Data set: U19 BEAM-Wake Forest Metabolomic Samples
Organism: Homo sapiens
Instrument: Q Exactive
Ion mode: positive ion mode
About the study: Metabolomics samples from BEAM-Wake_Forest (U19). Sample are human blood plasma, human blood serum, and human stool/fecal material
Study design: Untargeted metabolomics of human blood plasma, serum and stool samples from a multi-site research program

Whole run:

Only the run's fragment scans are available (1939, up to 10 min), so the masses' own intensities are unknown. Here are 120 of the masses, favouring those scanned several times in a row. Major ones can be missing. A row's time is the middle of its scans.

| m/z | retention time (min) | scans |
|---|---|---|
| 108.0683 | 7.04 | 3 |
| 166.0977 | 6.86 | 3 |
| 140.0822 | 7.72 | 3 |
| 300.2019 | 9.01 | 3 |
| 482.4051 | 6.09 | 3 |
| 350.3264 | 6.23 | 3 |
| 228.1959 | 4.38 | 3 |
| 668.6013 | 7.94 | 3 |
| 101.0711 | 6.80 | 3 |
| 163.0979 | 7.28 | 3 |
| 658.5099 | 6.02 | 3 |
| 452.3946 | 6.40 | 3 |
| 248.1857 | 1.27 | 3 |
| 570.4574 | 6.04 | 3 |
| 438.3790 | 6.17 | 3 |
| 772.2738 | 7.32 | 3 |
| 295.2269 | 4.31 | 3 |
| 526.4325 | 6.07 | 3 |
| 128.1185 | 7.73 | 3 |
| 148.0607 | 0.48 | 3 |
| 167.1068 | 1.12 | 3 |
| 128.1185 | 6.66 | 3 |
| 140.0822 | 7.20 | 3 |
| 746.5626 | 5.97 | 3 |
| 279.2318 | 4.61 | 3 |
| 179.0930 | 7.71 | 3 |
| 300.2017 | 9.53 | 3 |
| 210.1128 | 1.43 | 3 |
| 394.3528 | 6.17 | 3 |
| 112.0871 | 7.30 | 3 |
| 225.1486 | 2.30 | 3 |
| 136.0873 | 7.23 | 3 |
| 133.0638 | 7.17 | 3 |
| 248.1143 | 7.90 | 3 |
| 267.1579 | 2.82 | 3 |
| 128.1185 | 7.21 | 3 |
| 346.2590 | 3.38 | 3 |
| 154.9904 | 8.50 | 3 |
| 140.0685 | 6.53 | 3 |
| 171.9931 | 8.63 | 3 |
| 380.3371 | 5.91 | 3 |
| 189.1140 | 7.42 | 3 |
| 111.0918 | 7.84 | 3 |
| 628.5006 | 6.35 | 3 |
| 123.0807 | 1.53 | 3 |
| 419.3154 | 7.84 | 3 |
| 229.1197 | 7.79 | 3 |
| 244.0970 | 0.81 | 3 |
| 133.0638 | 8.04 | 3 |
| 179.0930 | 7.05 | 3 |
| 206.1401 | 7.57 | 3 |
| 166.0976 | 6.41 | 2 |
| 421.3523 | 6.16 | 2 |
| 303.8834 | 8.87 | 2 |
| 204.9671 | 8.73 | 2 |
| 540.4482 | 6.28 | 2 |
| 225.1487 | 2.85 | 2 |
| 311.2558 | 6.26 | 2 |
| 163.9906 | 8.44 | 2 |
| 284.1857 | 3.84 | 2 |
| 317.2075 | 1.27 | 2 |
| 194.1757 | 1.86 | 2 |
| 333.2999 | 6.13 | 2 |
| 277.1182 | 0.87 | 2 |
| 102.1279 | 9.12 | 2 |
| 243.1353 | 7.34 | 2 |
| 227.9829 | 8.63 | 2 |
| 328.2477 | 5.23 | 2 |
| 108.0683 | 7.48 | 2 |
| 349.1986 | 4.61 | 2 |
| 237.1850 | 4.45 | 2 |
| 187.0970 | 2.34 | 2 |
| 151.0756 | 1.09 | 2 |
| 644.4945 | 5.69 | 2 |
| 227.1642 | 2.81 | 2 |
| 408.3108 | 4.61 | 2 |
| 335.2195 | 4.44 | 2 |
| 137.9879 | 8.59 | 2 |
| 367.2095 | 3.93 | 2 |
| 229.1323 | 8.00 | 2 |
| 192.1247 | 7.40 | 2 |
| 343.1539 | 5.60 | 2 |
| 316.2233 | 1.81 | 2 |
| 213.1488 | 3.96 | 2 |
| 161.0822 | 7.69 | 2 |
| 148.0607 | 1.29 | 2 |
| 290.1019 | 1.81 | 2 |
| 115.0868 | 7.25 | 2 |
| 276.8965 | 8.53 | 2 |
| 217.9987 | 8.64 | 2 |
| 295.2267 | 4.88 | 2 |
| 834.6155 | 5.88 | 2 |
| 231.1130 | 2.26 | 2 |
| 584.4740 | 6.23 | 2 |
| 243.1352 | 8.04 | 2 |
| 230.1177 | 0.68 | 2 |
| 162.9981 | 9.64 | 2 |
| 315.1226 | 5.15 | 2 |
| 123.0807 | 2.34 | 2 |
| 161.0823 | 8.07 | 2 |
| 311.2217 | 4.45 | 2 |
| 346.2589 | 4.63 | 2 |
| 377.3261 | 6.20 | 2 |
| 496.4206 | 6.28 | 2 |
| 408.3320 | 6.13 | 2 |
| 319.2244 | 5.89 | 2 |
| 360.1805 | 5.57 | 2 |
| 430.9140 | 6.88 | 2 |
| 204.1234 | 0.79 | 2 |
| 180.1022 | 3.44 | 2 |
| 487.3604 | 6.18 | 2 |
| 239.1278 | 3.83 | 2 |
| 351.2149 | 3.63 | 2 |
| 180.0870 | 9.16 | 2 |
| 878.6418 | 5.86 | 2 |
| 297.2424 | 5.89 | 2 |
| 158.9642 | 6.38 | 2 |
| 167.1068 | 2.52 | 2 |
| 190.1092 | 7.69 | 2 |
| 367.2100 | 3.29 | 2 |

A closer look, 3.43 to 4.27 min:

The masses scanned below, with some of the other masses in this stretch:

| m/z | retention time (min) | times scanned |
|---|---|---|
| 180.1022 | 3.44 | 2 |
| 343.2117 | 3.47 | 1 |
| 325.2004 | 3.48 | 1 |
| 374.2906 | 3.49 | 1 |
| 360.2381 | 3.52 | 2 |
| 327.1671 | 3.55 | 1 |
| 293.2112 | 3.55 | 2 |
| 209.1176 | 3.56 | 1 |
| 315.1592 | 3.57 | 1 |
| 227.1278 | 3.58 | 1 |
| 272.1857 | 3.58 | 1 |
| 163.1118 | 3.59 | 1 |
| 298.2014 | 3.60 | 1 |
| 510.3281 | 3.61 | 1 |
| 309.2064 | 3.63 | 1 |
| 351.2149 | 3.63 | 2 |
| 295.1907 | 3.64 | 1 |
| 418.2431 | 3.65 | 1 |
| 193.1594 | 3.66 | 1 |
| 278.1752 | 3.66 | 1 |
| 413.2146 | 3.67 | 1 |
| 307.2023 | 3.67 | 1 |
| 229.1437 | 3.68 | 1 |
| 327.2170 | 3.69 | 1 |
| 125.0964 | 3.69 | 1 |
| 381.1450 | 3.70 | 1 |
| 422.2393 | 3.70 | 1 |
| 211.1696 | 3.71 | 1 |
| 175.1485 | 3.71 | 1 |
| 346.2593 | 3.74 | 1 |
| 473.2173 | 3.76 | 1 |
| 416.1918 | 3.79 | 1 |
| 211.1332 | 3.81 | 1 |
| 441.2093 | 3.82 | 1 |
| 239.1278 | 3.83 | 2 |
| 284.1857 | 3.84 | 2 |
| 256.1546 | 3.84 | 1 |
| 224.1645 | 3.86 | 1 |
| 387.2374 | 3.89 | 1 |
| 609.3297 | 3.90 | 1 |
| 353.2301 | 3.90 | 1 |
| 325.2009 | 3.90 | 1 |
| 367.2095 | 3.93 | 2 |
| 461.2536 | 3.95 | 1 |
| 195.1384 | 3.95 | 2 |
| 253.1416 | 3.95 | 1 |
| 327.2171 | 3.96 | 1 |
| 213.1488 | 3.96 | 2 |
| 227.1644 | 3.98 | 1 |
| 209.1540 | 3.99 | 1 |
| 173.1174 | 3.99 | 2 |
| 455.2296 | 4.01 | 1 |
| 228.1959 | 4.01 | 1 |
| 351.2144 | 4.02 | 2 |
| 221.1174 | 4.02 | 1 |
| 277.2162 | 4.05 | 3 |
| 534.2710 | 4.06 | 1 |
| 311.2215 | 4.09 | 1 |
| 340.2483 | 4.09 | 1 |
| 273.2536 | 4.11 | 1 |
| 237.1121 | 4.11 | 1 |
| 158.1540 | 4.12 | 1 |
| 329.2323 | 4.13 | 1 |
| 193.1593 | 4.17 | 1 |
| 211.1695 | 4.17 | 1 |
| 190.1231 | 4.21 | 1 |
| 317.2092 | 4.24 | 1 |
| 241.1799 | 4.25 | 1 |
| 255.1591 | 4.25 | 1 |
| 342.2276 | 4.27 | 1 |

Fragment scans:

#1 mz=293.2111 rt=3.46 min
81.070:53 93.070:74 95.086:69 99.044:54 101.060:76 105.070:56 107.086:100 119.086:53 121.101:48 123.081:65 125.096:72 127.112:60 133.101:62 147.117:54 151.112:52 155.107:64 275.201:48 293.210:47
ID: Composition C18H29O3+; not identified further.
Assigned peaks: 81.070: C6H9+; 93.070: C7H9+; 95.086: C7H11+ (C11H18O3 lost); 99.044: C5H7O2+ (C13H22O lost); 101.060: C5H9O2+ (C13H20O lost); 105.070: C8H9+ (C10H20O3 lost); 107.086: C8H11+ (C10H18O3 lost); 119.086: C9H11+ (C9H18O3 lost); 121.101: C9H13+ (C9H16O3 lost); 123.081: C8H11O+ (C10H18O2 lost); 125.096: C8H13O+ (C10H16O2 lost); 127.112: C8H15O+ (C10H14O2 lost); 133.101: C10H13+ (C8H16O3 lost); 147.117: C11H15+ (C7H14O3 lost); 151.112: C10H15O+ (C8H14O2 lost); 155.107: C9H15O2+ (C9H14O lost); 275.201: C18H27O2+ (H2O lost); 293.210: C18H29O3+ precursor

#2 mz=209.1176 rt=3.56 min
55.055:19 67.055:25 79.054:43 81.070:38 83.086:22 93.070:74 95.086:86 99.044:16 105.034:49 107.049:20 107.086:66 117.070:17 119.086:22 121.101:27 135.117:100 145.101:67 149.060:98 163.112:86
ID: Composition C12H17O3+; not identified further.
Assigned peaks: 55.055: C4H7+ (C8H10O3 lost); 67.055: C5H7+ (C7H10O3 lost); 79.054: C6H7+ (C6H10O3 lost); 81.070: C6H9+ (C6H8O3 lost); 83.086: C6H11+ (C6H6O3 lost); 93.070: C7H9+ (C5H8O3 lost); 95.086: C7H11+ (C5H6O3 lost); 99.044: C5H7O2+ (C7H10O lost); 105.034: C7H5O+ (C5H12O2 lost); 107.049: C7H7O+ (C5H10O2 lost); 107.086: C8H11+ (C4H6O3 lost); 117.070: C9H9+ (C3H8O3 lost); 119.086: C9H11+ (C3H6O3 lost); 121.101: C9H13+ (C3H4O3 lost); 135.117: C10H15+ (C2H2O3 lost); 145.101: C11H13+ (CH2O2 + H2O lost); 149.060: C9H9O2+ (C3H8O lost); 163.112: C11H15O+ (CH2O2 lost)

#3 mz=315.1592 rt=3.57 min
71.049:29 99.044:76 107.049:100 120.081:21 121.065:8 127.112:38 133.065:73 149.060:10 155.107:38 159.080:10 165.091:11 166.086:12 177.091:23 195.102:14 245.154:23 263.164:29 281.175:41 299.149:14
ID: Formula candidates: C19H23O4+ 0.79. Assuming C19H23O4+: assigned product ions: 245.154 C16H21O2+, 195.102 C11H15O3+, 177.091 C11H13O2+, 165.091 C10H13O2+, 159.080 C11H11O+, 155.107 C9H15O2+, 149.060 C9H9O2+, 133.065 C9H9O+, 127.112 C8H15O+, 121.065 C8H9O+, 107.049 C7H7O+, 99.044 C5H7O2+, 71.049 C4H7O+.

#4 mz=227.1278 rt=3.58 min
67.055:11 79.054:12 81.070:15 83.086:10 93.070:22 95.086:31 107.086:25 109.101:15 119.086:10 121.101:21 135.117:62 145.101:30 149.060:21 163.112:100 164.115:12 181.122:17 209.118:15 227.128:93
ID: Composition C12H19O4+; not identified further.
Assigned peaks: 67.055: C5H7+ (C7H12O4 lost); 79.054: C6H7+ (C6H12O4 lost); 81.070: C6H9+ (C6H10O4 lost); 83.086: C6H11+ (C6H8O4 lost); 93.070: C7H9+ (C5H10O4 lost); 95.086: C7H11+ (C5H8O4 lost); 107.086: C8H11+ (C4H8O4 lost); 109.101: C8H13+ (C4H6O4 lost); 119.086: C9H11+ (C3H8O4 lost); 121.101: C9H13+ (C3H6O4 lost); 135.117: C10H15+ (C2H4O4 lost); 145.101: C11H13+; 149.060: C9H9O2+; 163.112: C11H15O+ (CH2O2 + H2O lost); 181.122: C11H17O2+ (CH2O2 lost); 209.118: C12H17O3+ (H2O lost); 227.128: C12H19O4+ precursor

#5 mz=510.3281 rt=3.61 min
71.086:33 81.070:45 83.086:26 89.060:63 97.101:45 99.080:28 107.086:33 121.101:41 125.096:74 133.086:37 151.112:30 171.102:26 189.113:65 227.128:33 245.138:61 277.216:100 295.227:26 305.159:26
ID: C24H48NO10+; most likely C24H44O10 as [M+NH4]+. No structure assigned.
Assigned peaks: 71.086: C5H11+; 81.070: C6H9+; 83.086: C6H11+; 89.060: C4H9O2+; 97.101: C7H13+; 99.080: C6H11O+; 107.086: C8H11+; 121.101: C9H13+; 125.096: C8H13O+; 133.086: C6H13O3+; 151.112: C10H15O+; 171.102: C9H15O3+; 189.113: C9H17O4+; 227.128: C12H19O4+; 245.138: C12H21O5+; 277.216: C18H29O2+

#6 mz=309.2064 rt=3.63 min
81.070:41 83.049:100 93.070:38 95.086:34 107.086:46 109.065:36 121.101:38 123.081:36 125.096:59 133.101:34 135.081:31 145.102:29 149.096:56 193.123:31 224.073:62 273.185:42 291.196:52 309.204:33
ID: Composition C18H29O4+; not identified further.
Assigned peaks: 81.070: C6H9+; 83.049: C5H7O+; 93.070: C7H9+; 95.086: C7H11+; 107.086: C8H11+; 109.065: C7H9O+; 121.101: C9H13+ (C9H16O4 lost); 123.081: C8H11O+ (C10H18O3 lost); 125.096: C8H13O+ (C10H16O3 lost); 133.101: C10H13+ (C8H16O4 lost); 135.081: C9H11O+ (C9H18O3 lost); 145.102: C11H13+ (C7H16O4 lost); 149.096: C10H13O+ (C8H16O3 lost); 193.123: C12H17O2+ (C6H12O2 lost); 273.185: C18H25O2+ (2 H2O lost); 291.196: C18H27O3+ (H2O lost); 309.204: C18H29O4+ precursor

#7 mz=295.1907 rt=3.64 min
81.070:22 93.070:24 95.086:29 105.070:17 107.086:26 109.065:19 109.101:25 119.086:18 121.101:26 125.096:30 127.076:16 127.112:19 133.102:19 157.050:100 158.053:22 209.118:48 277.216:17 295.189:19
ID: Composition C17H27O4+; not identified further.
Assigned peaks: 81.070: C6H9+; 93.070: C7H9+; 95.086: C7H11+; 105.070: C8H9+ (C9H18O4 lost); 107.086: C8H11+ (C9H16O4 lost); 109.065: C7H9O+ (C10H18O3 lost); 109.101: C8H13+ (C9H14O4 lost); 119.086: C9H11+ (C8H16O4 lost); 121.101: C9H13+ (C8H14O4 lost); 125.096: C8H13O+ (C9H14O3 lost); 127.076: C7H11O2+ (C10H16O2 lost); 127.112: C8H15O+ (C9H12O3 lost); 133.102: C10H13+ (C7H14O4 lost); 157.050: C7H9O4+ (C10H18 lost); 209.118: C12H17O3+ (C5H10O lost); 295.189: C17H27O4+ precursor

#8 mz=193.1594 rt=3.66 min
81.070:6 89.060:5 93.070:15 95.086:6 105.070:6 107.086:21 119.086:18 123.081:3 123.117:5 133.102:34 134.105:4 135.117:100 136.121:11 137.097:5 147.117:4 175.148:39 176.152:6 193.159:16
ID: C13H21O+; most likely C13H20O as [M+H]+. No structure assigned.
Assigned peaks: 81.070: C6H9+ (C7H12O lost); 93.070: C7H9+ (C6H12O lost); 95.086: C7H11+ (C6H10O lost); 105.070: C8H9+ (C5H12O lost); 107.086: C8H11+ (C5H10O lost); 119.086: C9H11+ (C4H10O lost); 123.117: C9H15+ (C4H6O lost); 133.102: C10H13+ (C3H8O lost); 135.117: C10H15+ (C3H6O lost); 137.097: C9H13O+ (C4H8 lost); 147.117: C11H15+ (C2H6O lost); 175.148: C13H19+ (H2O lost); 193.159: C13H21O+ precursor
Structure candidates for C13H20O [M+H]+, most likely first: Ionone, CC(=O)C=CC1C(C)=CCCC1(C)C 0.10; 1-(3-methyl-6-prop-1-en-2-ylcyclohex-2-en-1-yl)propan-2-one, C=C(C)C1CCC(C)=CC1CC(C)=O 0.05; pseudoionone, CC(=O)C=CC=C(C)CCC=C(C)C 0.04; not listed 0.81

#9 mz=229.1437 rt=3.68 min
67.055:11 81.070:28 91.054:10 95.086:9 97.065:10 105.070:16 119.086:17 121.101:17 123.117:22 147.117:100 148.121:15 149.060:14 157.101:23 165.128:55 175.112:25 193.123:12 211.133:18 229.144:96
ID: [M+H]+ of C12H20O4. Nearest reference: FA 12:2;O2; the fit is partial.
Assigned peaks: 67.055: C5H7+ (C7H14O4 lost); 81.070: C6H9+ (C6H12O4 lost); 91.054: C7H7+; 95.086: C7H11+ (C5H10O4 lost); 97.065: C6H9O+ (C6H12O3 lost); 105.070: C8H9+; 119.086: C9H11+; 121.101: C9H13+ (C3H8O4 lost); 123.117: C9H15+ (C3H6O4 lost); 147.117: C11H15+; 157.101: C12H13+; 165.128: C11H17O+ (CH2O2 + H2O lost); 175.112: C12H15O+ (3 H2O lost); 193.123: C12H17O2+ (2 H2O lost); 229.144: C12H21O4+ precursor

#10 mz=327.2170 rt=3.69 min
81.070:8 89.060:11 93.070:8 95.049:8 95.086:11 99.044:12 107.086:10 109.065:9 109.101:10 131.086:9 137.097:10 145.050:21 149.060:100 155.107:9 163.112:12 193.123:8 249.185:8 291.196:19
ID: Composition C18H31O5+; not identified further.
Assigned peaks: 81.070: C6H9+; 93.070: C7H9+; 95.049: C6H7O+; 95.086: C7H11+; 99.044: C5H7O2+; 107.086: C8H11+; 109.065: C7H9O+; 109.101: C8H13+; 131.086: C10H11+; 137.097: C9H13O+ (C9H18O4 lost); 145.050: C6H9O4+ (C12H22O lost); 149.060: C9H9O2+; 155.107: C9H15O2+ (C9H16O3 lost); 163.112: C11H15O+ (C7H16O4 lost); 193.123: C12H17O2+ (C6H14O3 lost); 249.185: C16H25O2+ (C2H6O3 lost); 291.196: C18H27O3+ (2 H2O lost)

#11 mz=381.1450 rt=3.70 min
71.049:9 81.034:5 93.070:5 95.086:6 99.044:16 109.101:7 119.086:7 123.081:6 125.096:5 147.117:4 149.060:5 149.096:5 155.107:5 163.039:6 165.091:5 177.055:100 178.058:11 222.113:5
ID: Small ions: 149.096 C10H13O+, 125.096 C8H13O+, 123.081 C8H11O+, 119.086 C9H11+, 109.101 C8H13+, 99.044 C5H7O2+, 95.086 C7H11+, 81.034 C5H5O+, 71.049 C4H7O+. Formula candidates: C21H21N2O5+ 0.49.

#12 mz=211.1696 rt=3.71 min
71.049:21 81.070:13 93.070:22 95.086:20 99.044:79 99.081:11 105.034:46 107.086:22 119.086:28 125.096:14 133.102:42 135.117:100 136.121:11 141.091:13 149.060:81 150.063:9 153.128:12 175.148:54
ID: C13H23O2+; most likely C13H22O2 as [M+H]+. No structure assigned.
Assigned peaks: 71.049: C4H7O+ (C9H16O lost); 81.070: C6H9+ (C7H14O2 lost); 93.070: C7H9+ (C6H14O2 lost); 95.086: C7H11+ (C6H12O2 lost); 99.044: C5H7O2+ (C8H16 lost); 99.081: C6H11O+ (C7H12O lost); 107.086: C8H11+ (C5H12O2 lost); 125.096: C8H13O+ (C5H10O lost); 133.102: C10H13+; 135.117: C10H15+ (C3H8O2 lost); 141.091: C8H13O2+ (C5H10 lost); 153.128: C10H17O+ (C3H6O lost); 175.148: C13H19+ (2 H2O lost)

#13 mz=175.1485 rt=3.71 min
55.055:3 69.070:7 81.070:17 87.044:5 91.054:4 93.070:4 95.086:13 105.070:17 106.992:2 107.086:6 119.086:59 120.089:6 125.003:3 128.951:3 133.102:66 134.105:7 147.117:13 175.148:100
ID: Appears at about the same time as scan 8, and together they fit one molecule, C13H20O, as [M+H]+ there and [M+H-H2O]+ here. So this ion is probably C13H19+.
Assigned peaks: 55.055: C4H7+ (C9H12 lost); 69.070: C5H9+ (C8H10 lost); 81.070: C6H9+ (C7H10 lost); 91.054: C7H7+ (C6H12 lost); 93.070: C7H9+ (C6H10 lost); 95.086: C7H11+ (C6H8 lost); 105.070: C8H9+ (C5H10 lost); 107.086: C8H11+ (C5H8 lost); 119.086: C9H11+ (C4H8 lost); 133.102: C10H13+ (C3H6 lost); 147.117: C11H15+ (C2H4 lost); 175.148: C13H19+ precursor

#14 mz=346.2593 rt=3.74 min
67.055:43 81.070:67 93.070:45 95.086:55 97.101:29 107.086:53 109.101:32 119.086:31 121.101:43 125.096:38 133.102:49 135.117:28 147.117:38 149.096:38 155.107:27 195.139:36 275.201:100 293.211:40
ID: C18H36NO5+; most likely C18H32O5 as [M+NH4]+. No structure assigned.
Assigned peaks: 67.055: C5H7+; 81.070: C6H9+; 93.070: C7H9+; 95.086: C7H11+; 97.101: C7H13+; 107.086: C8H11+; 109.101: C8H13+; 119.086: C9H11+; 121.101: C9H13+; 125.096: C8H13O+; 133.102: C10H13+; 135.117: C10H15+; 147.117: C11H15+; 149.096: C10H13O+; 155.107: C9H15O2+ (C9H21NO3 lost); 275.201: C18H27O2+; 293.211: C18H29O3+ (2 H2O + NH3 lost)

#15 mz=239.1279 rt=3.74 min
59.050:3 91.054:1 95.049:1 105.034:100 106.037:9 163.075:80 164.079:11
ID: C13H19O4+; most likely C13H18O4 as [M+H]+. No structure assigned.
Assigned peaks: 105.034: C7H5O+ (C6H14O3 lost); 163.075: C10H11O2+ (C3H8O2 lost)

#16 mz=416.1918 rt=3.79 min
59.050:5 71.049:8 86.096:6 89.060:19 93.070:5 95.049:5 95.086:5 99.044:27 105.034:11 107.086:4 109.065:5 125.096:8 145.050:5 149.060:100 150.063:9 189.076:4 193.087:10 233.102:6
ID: C19H30NO9+; most likely C19H26O9 as [M+NH4]+. No structure assigned. Likely class: Benzene and substituted derivatives.
Assigned peaks: 59.050: C3H7O+; 71.049: C4H7O+; 89.060: C4H9O2+; 93.070: C7H9+; 95.049: C6H7O+; 95.086: C7H11+; 99.044: C5H7O2+; 105.034: C7H5O+; 107.086: C8H11+; 109.065: C7H9O+; 125.096: C8H13O+; 145.050: C6H9O4+; 149.060: C9H9O2+; 189.076: C8H13O5+; 193.087: C11H13O3+; 233.102: C10H17O6+ (C9H13NO3 lost)
Structure candidates for C19H26O9 [M+NH4]+, most likely first: O=C(CCC(=O)OCCOCCOC(=O)c1ccccc1)OCCOCCO (in silico) 0.11; not listed 0.89

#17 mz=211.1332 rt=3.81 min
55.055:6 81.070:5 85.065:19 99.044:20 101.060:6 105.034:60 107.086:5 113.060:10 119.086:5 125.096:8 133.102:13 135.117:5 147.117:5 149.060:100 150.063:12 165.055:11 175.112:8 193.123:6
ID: Composition C12H19O3+; not identified further.
Assigned peaks: 55.055: C4H7+ (C8H12O3 lost); 81.070: C6H9+ (C6H10O3 lost); 85.065: C5H9O+ (C7H10O2 lost); 99.044: C5H7O2+ (C7H12O lost); 101.060: C5H9O2+ (C7H10O lost); 105.034: C7H5O+; 107.086: C8H11+ (C4H8O3 lost); 113.060: C6H9O2+ (C6H10O lost); 119.086: C9H11+ (C3H8O3 lost); 125.096: C8H13O+ (C4H6O2 lost); 133.102: C10H13+ (C2H6O3 lost); 135.117: C10H15+ (C2H4O3 lost); 147.117: C11H15+ (CH2O2 + H2O lost); 149.060: C9H9O2+; 175.112: C12H15O+ (2 H2O lost); 193.123: C12H17O2+ (H2O lost)

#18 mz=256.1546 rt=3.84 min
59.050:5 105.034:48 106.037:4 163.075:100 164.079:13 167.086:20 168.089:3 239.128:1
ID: Appears at about the same time as scan 15, and the two masses fit one molecule, C13H18O4, as [M+H]+ there and [M+NH4]+ here. The ion is then C13H22NO4+.
Assigned peaks: 59.050: C3H7O+ (C10H15NO3 lost); 105.034: C7H5O+; 163.075: C10H11O2+; 167.086: C13H11+
Structure candidates for C13H18O4 [M+NH4]+, most likely first: 1-(2-hydroxypropoxy)propan-2-yl benzoate, CC(O)COCC(C)OC(=O)c1ccccc1 0.13; 1-(1-hydroxypropan-2-yloxy)propan-2-yl benzoate, CC(CO)OCC(C)OC(=O)c1ccccc1 0.10; 2-(2-hydroxypropoxy)propyl benzoate, CC(O)COC(C)COC(=O)c1ccccc1 0.04; 2-(1-hydroxypropan-2-yloxy)propyl benzoate, CC(CO)OC(C)COC(=O)c1ccccc1 0.03; not listed 0.70

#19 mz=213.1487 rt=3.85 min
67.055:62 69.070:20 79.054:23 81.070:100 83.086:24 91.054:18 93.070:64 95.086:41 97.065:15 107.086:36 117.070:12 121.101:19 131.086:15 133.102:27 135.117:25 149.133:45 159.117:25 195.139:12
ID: Composition C12H21O3+; not identified further.
Assigned peaks: 67.055: C5H7+ (C7H14O3 lost); 69.070: C5H9+ (C7H12O3 lost); 79.054: C6H7+ (C6H14O3 lost); 81.070: C6H9+ (C6H12O3 lost); 83.086: C6H11+ (C6H10O3 lost); 91.054: C7H7+; 93.070: C7H9+ (C5H12O3 lost); 95.086: C7H11+ (C5H10O3 lost); 97.065: C6H9O+ (C6H12O2 lost); 107.086: C8H11+ (C4H10O3 lost); 117.070: C9H9+; 121.101: C9H13+ (C3H8O3 lost); 131.086: C10H11+; 133.102: C10H13+; 135.117: C10H15+ (C2H6O3 lost); 149.133: C11H17+ (CH2O2 + H2O lost); 159.117: C12H15+ (3 H2O lost); 195.139: C12H19O2+ (H2O lost)

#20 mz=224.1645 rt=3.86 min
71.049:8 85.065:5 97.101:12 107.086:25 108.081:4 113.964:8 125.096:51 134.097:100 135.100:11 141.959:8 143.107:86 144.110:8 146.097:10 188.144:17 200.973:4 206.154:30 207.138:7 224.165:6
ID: Composition C13H22NO2+; not identified further.
Assigned peaks: 71.049: C4H7O+ (C9H15NO lost); 85.065: C5H9O+ (C8H13NO lost); 97.101: C7H13+ (C6H9NO2 lost); 107.086: C8H11+ (C5H11NO2 lost); 108.081: C7H10N+ (C6H12O2 lost); 125.096: C8H13O+ (C5H9NO lost); 134.097: C9H12N+ (C4H10O2 lost); 143.107: C8H15O2+ (C5H7N lost); 146.097: C10H12N+; 188.144: C13H18N+ (2 H2O lost); 206.154: C13H20NO+ (H2O lost); 207.138: C13H19O2+ (NH3 lost); 224.165: C13H22NO2+ precursor

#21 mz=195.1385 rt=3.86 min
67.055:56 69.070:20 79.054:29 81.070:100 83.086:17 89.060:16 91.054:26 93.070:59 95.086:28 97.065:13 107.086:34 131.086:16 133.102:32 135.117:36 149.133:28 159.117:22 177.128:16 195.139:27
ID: Composition C12H19O2+; not identified further.
Assigned peaks: 67.055: C5H7+ (C7H12O2 lost); 69.070: C5H9+ (C7H10O2 lost); 79.054: C6H7+ (C6H12O2 lost); 81.070: C6H9+ (C6H10O2 lost); 83.086: C6H11+ (C6H8O2 lost); 91.054: C7H7+ (C5H12O2 lost); 93.070: C7H9+ (C5H10O2 lost); 95.086: C7H11+ (C5H8O2 lost); 97.065: C6H9O+ (C6H10O lost); 107.086: C8H11+ (C4H8O2 lost); 131.086: C10H11+; 133.102: C10H13+ (C2H6O2 lost); 135.117: C10H15+ (C2H4O2 lost); 149.133: C11H17+ (CH2O2 lost); 159.117: C12H15+ (2 H2O lost); 177.128: C12H17O+ (H2O lost); 195.139: C12H19O2+ precursor

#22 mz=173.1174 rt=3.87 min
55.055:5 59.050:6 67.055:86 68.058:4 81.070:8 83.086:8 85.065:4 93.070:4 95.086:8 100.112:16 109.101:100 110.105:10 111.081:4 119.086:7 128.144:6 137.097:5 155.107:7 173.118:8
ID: Composition C9H17O3+; not identified further.
Assigned peaks: 55.055: C4H7+ (C5H10O3 lost); 59.050: C3H7O+ (C6H10O2 lost); 67.055: C5H7+ (C4H10O3 lost); 81.070: C6H9+ (C3H8O3 lost); 83.086: C6H11+ (C3H6O3 lost); 85.065: C5H9O+ (C4H8O2 lost); 93.070: C7H9+; 95.086: C7H11+ (C2H6O3 lost); 109.101: C8H13+ (CH2O2 + H2O lost); 111.081: C7H11O+ (C2H6O2 lost); 119.086: C9H11+ (3 H2O lost); 137.097: C9H13O+ (2 H2O lost); 155.107: C9H15O2+ (H2O lost); 173.118: C9H17O3+ precursor

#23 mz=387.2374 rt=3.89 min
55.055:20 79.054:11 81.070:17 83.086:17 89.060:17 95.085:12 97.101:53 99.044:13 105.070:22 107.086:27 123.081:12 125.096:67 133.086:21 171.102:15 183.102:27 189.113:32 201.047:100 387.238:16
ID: Tentative composition C20H35O7+.
Assigned peaks: 55.055: C4H7+; 79.054: C6H7+; 81.070: C6H9+; 83.086: C6H11+; 89.060: C4H9O2+; 95.085: C7H11+; 97.101: C7H13+; 99.044: C5H7O2+; 105.070: C8H9+; 107.086: C8H11+; 123.081: C8H11O+; 125.096: C8H13O+; 133.086: C6H13O3+; 171.102: C9H15O3+; 183.102: C10H15O3+; 189.113: C9H17O4+ (C11H18O3 lost); 387.238: C20H35O7+ precursor

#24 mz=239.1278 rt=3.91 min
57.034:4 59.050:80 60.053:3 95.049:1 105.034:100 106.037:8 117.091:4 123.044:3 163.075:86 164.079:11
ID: C13H19O4+; most likely C13H18O4 as [M+H]+. No structure assigned. Likely class: Benzene and substituted derivatives.
Assigned peaks: 57.034: C3H5O+ (C10H14O3 lost); 59.050: C3H7O+ (C10H12O3 lost); 105.034: C7H5O+ (C6H14O3 lost); 163.075: C10H11O2+ (C3H8O2 lost)
Structure candidates for C13H18O4 [M+H]+, most likely first: 1-(1-hydroxypropan-2-yloxy)propan-2-yl benzoate, CC(CO)OCC(C)OC(=O)c1ccccc1 0.05; 3-(3-hydroxypropoxy)propyl benzoate, O=C(OCCCOCCCO)c1ccccc1 0.04; 1-(2-hydroxypropoxy)propan-2-yl benzoate, CC(O)COCC(C)OC(=O)c1ccccc1 0.03; not listed 0.88

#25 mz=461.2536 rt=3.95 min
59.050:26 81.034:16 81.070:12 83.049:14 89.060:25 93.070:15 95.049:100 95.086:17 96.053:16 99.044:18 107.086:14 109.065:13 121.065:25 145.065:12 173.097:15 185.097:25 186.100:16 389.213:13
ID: C26H37O7+; most likely C26H36O7 as [M+H]+. No structure assigned.
Assigned peaks: 59.050: C3H7O+; 81.034: C5H5O+; 81.070: C6H9+; 83.049: C5H7O+; 93.070: C7H9+; 95.049: C6H7O+; 95.086: C7H11+; 99.044: C5H7O2+; 107.086: C8H11+; 109.065: C7H9O+; 121.065: C8H9O+; 145.065: C10H9O+; 173.097: C12H13O+; 185.097: C13H13O+; 389.213: C26H29O3+

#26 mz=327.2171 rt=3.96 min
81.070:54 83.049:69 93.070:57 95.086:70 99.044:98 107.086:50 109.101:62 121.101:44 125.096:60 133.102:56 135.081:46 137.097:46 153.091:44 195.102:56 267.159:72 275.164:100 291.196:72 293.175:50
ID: Tentative composition C18H31O5+.
Assigned peaks: 81.070: C6H9+; 83.049: C5H7O+; 93.070: C7H9+; 95.086: C7H11+; 99.044: C5H7O2+; 107.086: C8H11+; 109.101: C8H13+; 121.101: C9H13+; 125.096: C8H13O+; 133.102: C10H13+ (C8H18O5 lost); 135.081: C9H11O+ (C9H20O4 lost); 137.097: C9H13O+ (C9H18O4 lost); 153.091: C9H13O2+ (C9H18O3 lost); 195.102: C11H15O3+ (C7H16O2 lost); 267.159: C15H23O4+ (C3H8O lost); 275.164: C17H23O3+; 291.196: C18H27O3+ (2 H2O lost); 293.175: C17H25O4+

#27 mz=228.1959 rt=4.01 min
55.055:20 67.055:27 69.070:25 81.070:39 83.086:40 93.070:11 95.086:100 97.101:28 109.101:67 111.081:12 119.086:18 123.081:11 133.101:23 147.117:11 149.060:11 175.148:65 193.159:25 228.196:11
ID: Composition C13H26NO2+; not identified further. Likely class: Fatty Acyls.
Assigned peaks: 55.055: C4H7+ (C9H19NO2 lost); 67.055: C5H7+ (C8H19NO2 lost); 69.070: C5H9+ (C8H17NO2 lost); 81.070: C6H9+ (C7H17NO2 lost); 83.086: C6H11+ (C7H15NO2 lost); 93.070: C7H9+; 95.086: C7H11+ (C6H15NO2 lost); 97.101: C7H13+ (C6H13NO2 lost); 109.101: C8H13+ (C5H13NO2 lost); 111.081: C7H11O+ (C6H15NO lost); 119.086: C9H11+; 123.081: C8H11O+; 133.101: C10H13+; 147.117: C11H15+; 175.148: C13H19+ (2 H2O + NH3 lost); 193.159: C13H21O+ (H2O + NH3 lost); 228.196: C13H26NO2+ precursor

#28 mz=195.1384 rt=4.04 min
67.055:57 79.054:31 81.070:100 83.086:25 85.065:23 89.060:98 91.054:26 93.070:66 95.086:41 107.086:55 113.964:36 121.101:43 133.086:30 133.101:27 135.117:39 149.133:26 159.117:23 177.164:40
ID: Composition C12H19O2+; not identified further.
Assigned peaks: 67.055: C5H7+ (C7H12O2 lost); 79.054: C6H7+ (C6H12O2 lost); 81.070: C6H9+ (C6H10O2 lost); 83.086: C6H11+ (C6H8O2 lost); 85.065: C5H9O+ (C7H10O lost); 91.054: C7H7+ (C5H12O2 lost); 93.070: C7H9+ (C5H10O2 lost); 95.086: C7H11+ (C5H8O2 lost); 107.086: C8H11+ (C4H8O2 lost); 121.101: C9H13+ (C3H6O2 lost); 133.101: C10H13+ (C2H6O2 lost); 135.117: C10H15+ (C2H4O2 lost); 149.133: C11H17+ (CH2O2 lost); 159.117: C12H15+ (2 H2O lost)

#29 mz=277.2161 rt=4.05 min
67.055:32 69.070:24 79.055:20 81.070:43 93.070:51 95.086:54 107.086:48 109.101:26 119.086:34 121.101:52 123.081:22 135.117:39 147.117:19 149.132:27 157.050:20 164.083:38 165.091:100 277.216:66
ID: Composition C18H29O2+; not identified further.
Assigned peaks: 67.055: C5H7+; 69.070: C5H9+; 79.055: C6H7+ (C12H22O2 lost); 81.070: C6H9+ (C12H20O2 lost); 93.070: C7H9+ (C11H20O2 lost); 95.086: C7H11+ (C11H18O2 lost); 107.086: C8H11+ (C10H18O2 lost); 109.101: C8H13+ (C10H16O2 lost); 119.086: C9H11+ (C9H18O2 lost); 121.101: C9H13+ (C9H16O2 lost); 123.081: C8H11O+ (C10H18O lost); 135.117: C10H15+ (C8H14O2 lost); 147.117: C11H15+ (C7H14O2 lost); 149.132: C11H17+ (C7H12O2 lost); 164.083: C10H12O2+•; 165.091: C10H13O2+ (C8H16 lost); 277.216: C18H29O2+ precursor

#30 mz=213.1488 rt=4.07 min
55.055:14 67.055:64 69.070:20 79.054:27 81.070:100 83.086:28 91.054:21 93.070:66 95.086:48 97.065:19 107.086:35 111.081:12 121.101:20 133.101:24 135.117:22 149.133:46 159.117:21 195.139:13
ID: Composition C12H21O3+; not identified further.
Assigned peaks: 55.055: C4H7+ (C8H14O3 lost); 67.055: C5H7+ (C7H14O3 lost); 69.070: C5H9+ (C7H12O3 lost); 79.054: C6H7+ (C6H14O3 lost); 81.070: C6H9+ (C6H12O3 lost); 83.086: C6H11+ (C6H10O3 lost); 91.054: C7H7+; 93.070: C7H9+ (C5H12O3 lost); 95.086: C7H11+ (C5H10O3 lost); 97.065: C6H9O+ (C6H12O2 lost); 107.086: C8H11+ (C4H10O3 lost); 111.081: C7H11O+ (C5H10O2 lost); 121.101: C9H13+ (C3H8O3 lost); 133.101: C10H13+; 135.117: C10H15+ (C2H6O3 lost); 149.133: C11H17+ (CH2O2 + H2O lost); 159.117: C12H15+ (3 H2O lost); 195.139: C12H19O2+ (H2O lost)

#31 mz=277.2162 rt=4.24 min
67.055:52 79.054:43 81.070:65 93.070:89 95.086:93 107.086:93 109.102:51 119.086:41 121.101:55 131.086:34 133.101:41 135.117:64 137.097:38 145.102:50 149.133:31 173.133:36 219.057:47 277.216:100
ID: Composition C18H29O2+; not identified further.
Assigned peaks: 67.055: C5H7+; 79.054: C6H7+ (C12H22O2 lost); 81.070: C6H9+ (C12H20O2 lost); 93.070: C7H9+ (C11H20O2 lost); 95.086: C7H11+ (C11H18O2 lost); 107.086: C8H11+ (C10H18O2 lost); 109.102: C8H13+ (C10H16O2 lost); 119.086: C9H11+ (C9H18O2 lost); 121.101: C9H13+ (C9H16O2 lost); 131.086: C10H11+ (C8H18O2 lost); 133.101: C10H13+ (C8H16O2 lost); 135.117: C10H15+ (C8H14O2 lost); 137.097: C9H13O+ (C9H16O lost); 145.102: C11H13+ (C7H16O2 lost); 149.133: C11H17+ (C7H12O2 lost); 173.133: C13H17+ (C5H12O2 lost); 277.216: C18H29O2+ precursor

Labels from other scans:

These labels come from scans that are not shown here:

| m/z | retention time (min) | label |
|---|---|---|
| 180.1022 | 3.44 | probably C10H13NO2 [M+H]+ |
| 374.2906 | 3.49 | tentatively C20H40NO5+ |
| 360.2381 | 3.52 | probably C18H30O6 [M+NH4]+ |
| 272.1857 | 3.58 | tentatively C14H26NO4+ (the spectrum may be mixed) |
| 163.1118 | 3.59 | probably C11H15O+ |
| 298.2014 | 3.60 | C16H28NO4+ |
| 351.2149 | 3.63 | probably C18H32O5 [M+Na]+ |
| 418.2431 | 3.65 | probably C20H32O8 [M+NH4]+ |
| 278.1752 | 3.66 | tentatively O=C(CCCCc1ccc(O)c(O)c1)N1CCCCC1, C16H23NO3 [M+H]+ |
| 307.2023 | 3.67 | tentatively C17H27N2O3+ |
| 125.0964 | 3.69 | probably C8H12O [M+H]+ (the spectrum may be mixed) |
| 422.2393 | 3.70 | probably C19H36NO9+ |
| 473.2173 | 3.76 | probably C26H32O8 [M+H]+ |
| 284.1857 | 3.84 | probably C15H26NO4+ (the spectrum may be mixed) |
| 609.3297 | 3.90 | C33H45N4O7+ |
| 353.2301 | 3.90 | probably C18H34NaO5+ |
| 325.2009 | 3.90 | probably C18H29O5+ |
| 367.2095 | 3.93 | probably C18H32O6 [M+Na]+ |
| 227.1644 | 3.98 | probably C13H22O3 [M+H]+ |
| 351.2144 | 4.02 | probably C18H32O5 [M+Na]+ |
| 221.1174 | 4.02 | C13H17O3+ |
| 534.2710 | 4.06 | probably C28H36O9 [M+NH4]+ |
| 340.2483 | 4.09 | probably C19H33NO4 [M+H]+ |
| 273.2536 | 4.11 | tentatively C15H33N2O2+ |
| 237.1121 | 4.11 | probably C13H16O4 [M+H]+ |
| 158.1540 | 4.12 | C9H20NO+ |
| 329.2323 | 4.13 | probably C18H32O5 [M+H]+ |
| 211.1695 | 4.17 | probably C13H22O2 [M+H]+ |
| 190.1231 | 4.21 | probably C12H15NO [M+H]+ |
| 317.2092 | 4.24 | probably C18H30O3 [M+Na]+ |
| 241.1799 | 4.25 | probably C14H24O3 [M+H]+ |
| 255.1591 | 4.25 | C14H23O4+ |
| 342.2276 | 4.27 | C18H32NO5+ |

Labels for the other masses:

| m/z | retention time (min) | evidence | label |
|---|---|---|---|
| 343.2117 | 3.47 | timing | probably [M+H]+ of the molecule that gives 360.2381 (C18H30O6) |
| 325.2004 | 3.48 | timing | probably [M+H-H2O]+ of the molecule that gives 360.2381 (C18H30O6) |
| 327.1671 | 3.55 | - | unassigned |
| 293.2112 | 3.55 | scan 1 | C18H29O3+ |
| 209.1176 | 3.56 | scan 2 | C12H17O3+ |
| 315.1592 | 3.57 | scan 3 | unassigned |
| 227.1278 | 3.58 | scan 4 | C12H19O4+ |
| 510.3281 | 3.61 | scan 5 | probably C24H44O10 [M+NH4]+ |
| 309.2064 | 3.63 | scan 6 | C18H29O4+ |
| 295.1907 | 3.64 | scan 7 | C17H27O4+ |
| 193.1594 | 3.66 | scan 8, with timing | probably [M+H-H2O]+ of the molecule that gives 211.1696 (C13H22O2) |
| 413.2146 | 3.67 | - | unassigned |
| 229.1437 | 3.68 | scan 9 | tentatively FA 12:2;O2 or an isomer, C12H20O4 [M+H]+ |
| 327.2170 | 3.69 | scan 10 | C18H31O5+ |
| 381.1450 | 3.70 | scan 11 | unassigned |
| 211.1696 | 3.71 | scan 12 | probably C13H22O2 [M+H]+ |
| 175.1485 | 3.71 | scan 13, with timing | probably [M+H-2H2O]+ of the molecule that gives 211.1696 (C13H22O2) |
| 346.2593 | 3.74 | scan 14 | probably C18H32O5 [M+NH4]+ |
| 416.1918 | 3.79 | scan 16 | probably C19H26O9 [M+NH4]+ |
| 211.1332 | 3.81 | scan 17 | C12H19O3+ |
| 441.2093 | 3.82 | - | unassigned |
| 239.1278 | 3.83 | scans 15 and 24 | probably C13H18O4 [M+H]+ |
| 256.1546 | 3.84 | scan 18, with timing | probably [M+NH4]+ of the molecule that gives 239.1278 (C13H18O4) |
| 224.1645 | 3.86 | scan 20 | C13H22NO2+ |
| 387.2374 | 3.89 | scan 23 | tentatively C20H35O7+ |
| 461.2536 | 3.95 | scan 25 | probably C26H36O7 [M+H]+ |
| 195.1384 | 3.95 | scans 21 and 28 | C12H19O2+ |
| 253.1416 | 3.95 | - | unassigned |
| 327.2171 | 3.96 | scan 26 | tentatively C18H31O5+ |
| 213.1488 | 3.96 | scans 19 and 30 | C12H21O3+ |
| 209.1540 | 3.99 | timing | probably [M+H-H2O]+ of the molecule that gives 227.1644 (C13H22O3) |
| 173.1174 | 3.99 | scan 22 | C9H17O3+ |
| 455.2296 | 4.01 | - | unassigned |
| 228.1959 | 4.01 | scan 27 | C13H26NO2+ |
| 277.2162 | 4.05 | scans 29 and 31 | C18H29O2+ |
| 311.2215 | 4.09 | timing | probably [M+H-H2O]+ of the molecule that gives 329.2323 (C18H32O5) |
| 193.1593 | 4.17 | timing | probably [M+H-H2O]+ of the molecule that gives 211.1695 (C13H22O2) |

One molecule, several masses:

- At 3.52 min, 3 masses probably come from one molecule, C18H30O6: 360.2381 [M+NH4]+, 343.2117 [M+H]+ and 325.2004 [M+H-H2O]+.
- At 3.71 min, 3 masses probably come from one molecule, C13H22O2: 211.1696 [M+H]+, 193.1594 [M+H-H2O]+ and 175.1485 [M+H-2H2O]+.
- At 3.83 min, 2 masses probably come from one molecule, C13H18O4: 239.1278 [M+H]+ and 256.1546 [M+NH4]+.
- At 3.98 min, 2 masses probably come from one molecule, C13H22O3: 227.1644 [M+H]+ and 209.1540 [M+H-H2O]+.
- At 4.13 min, 2 masses probably come from one molecule, C18H32O5: 329.2323 [M+H]+ and 311.2215 [M+H-H2O]+.
- At 4.17 min, 2 masses probably come from one molecule, C13H22O2: 211.1695 [M+H]+ and 193.1593 [M+H-H2O]+.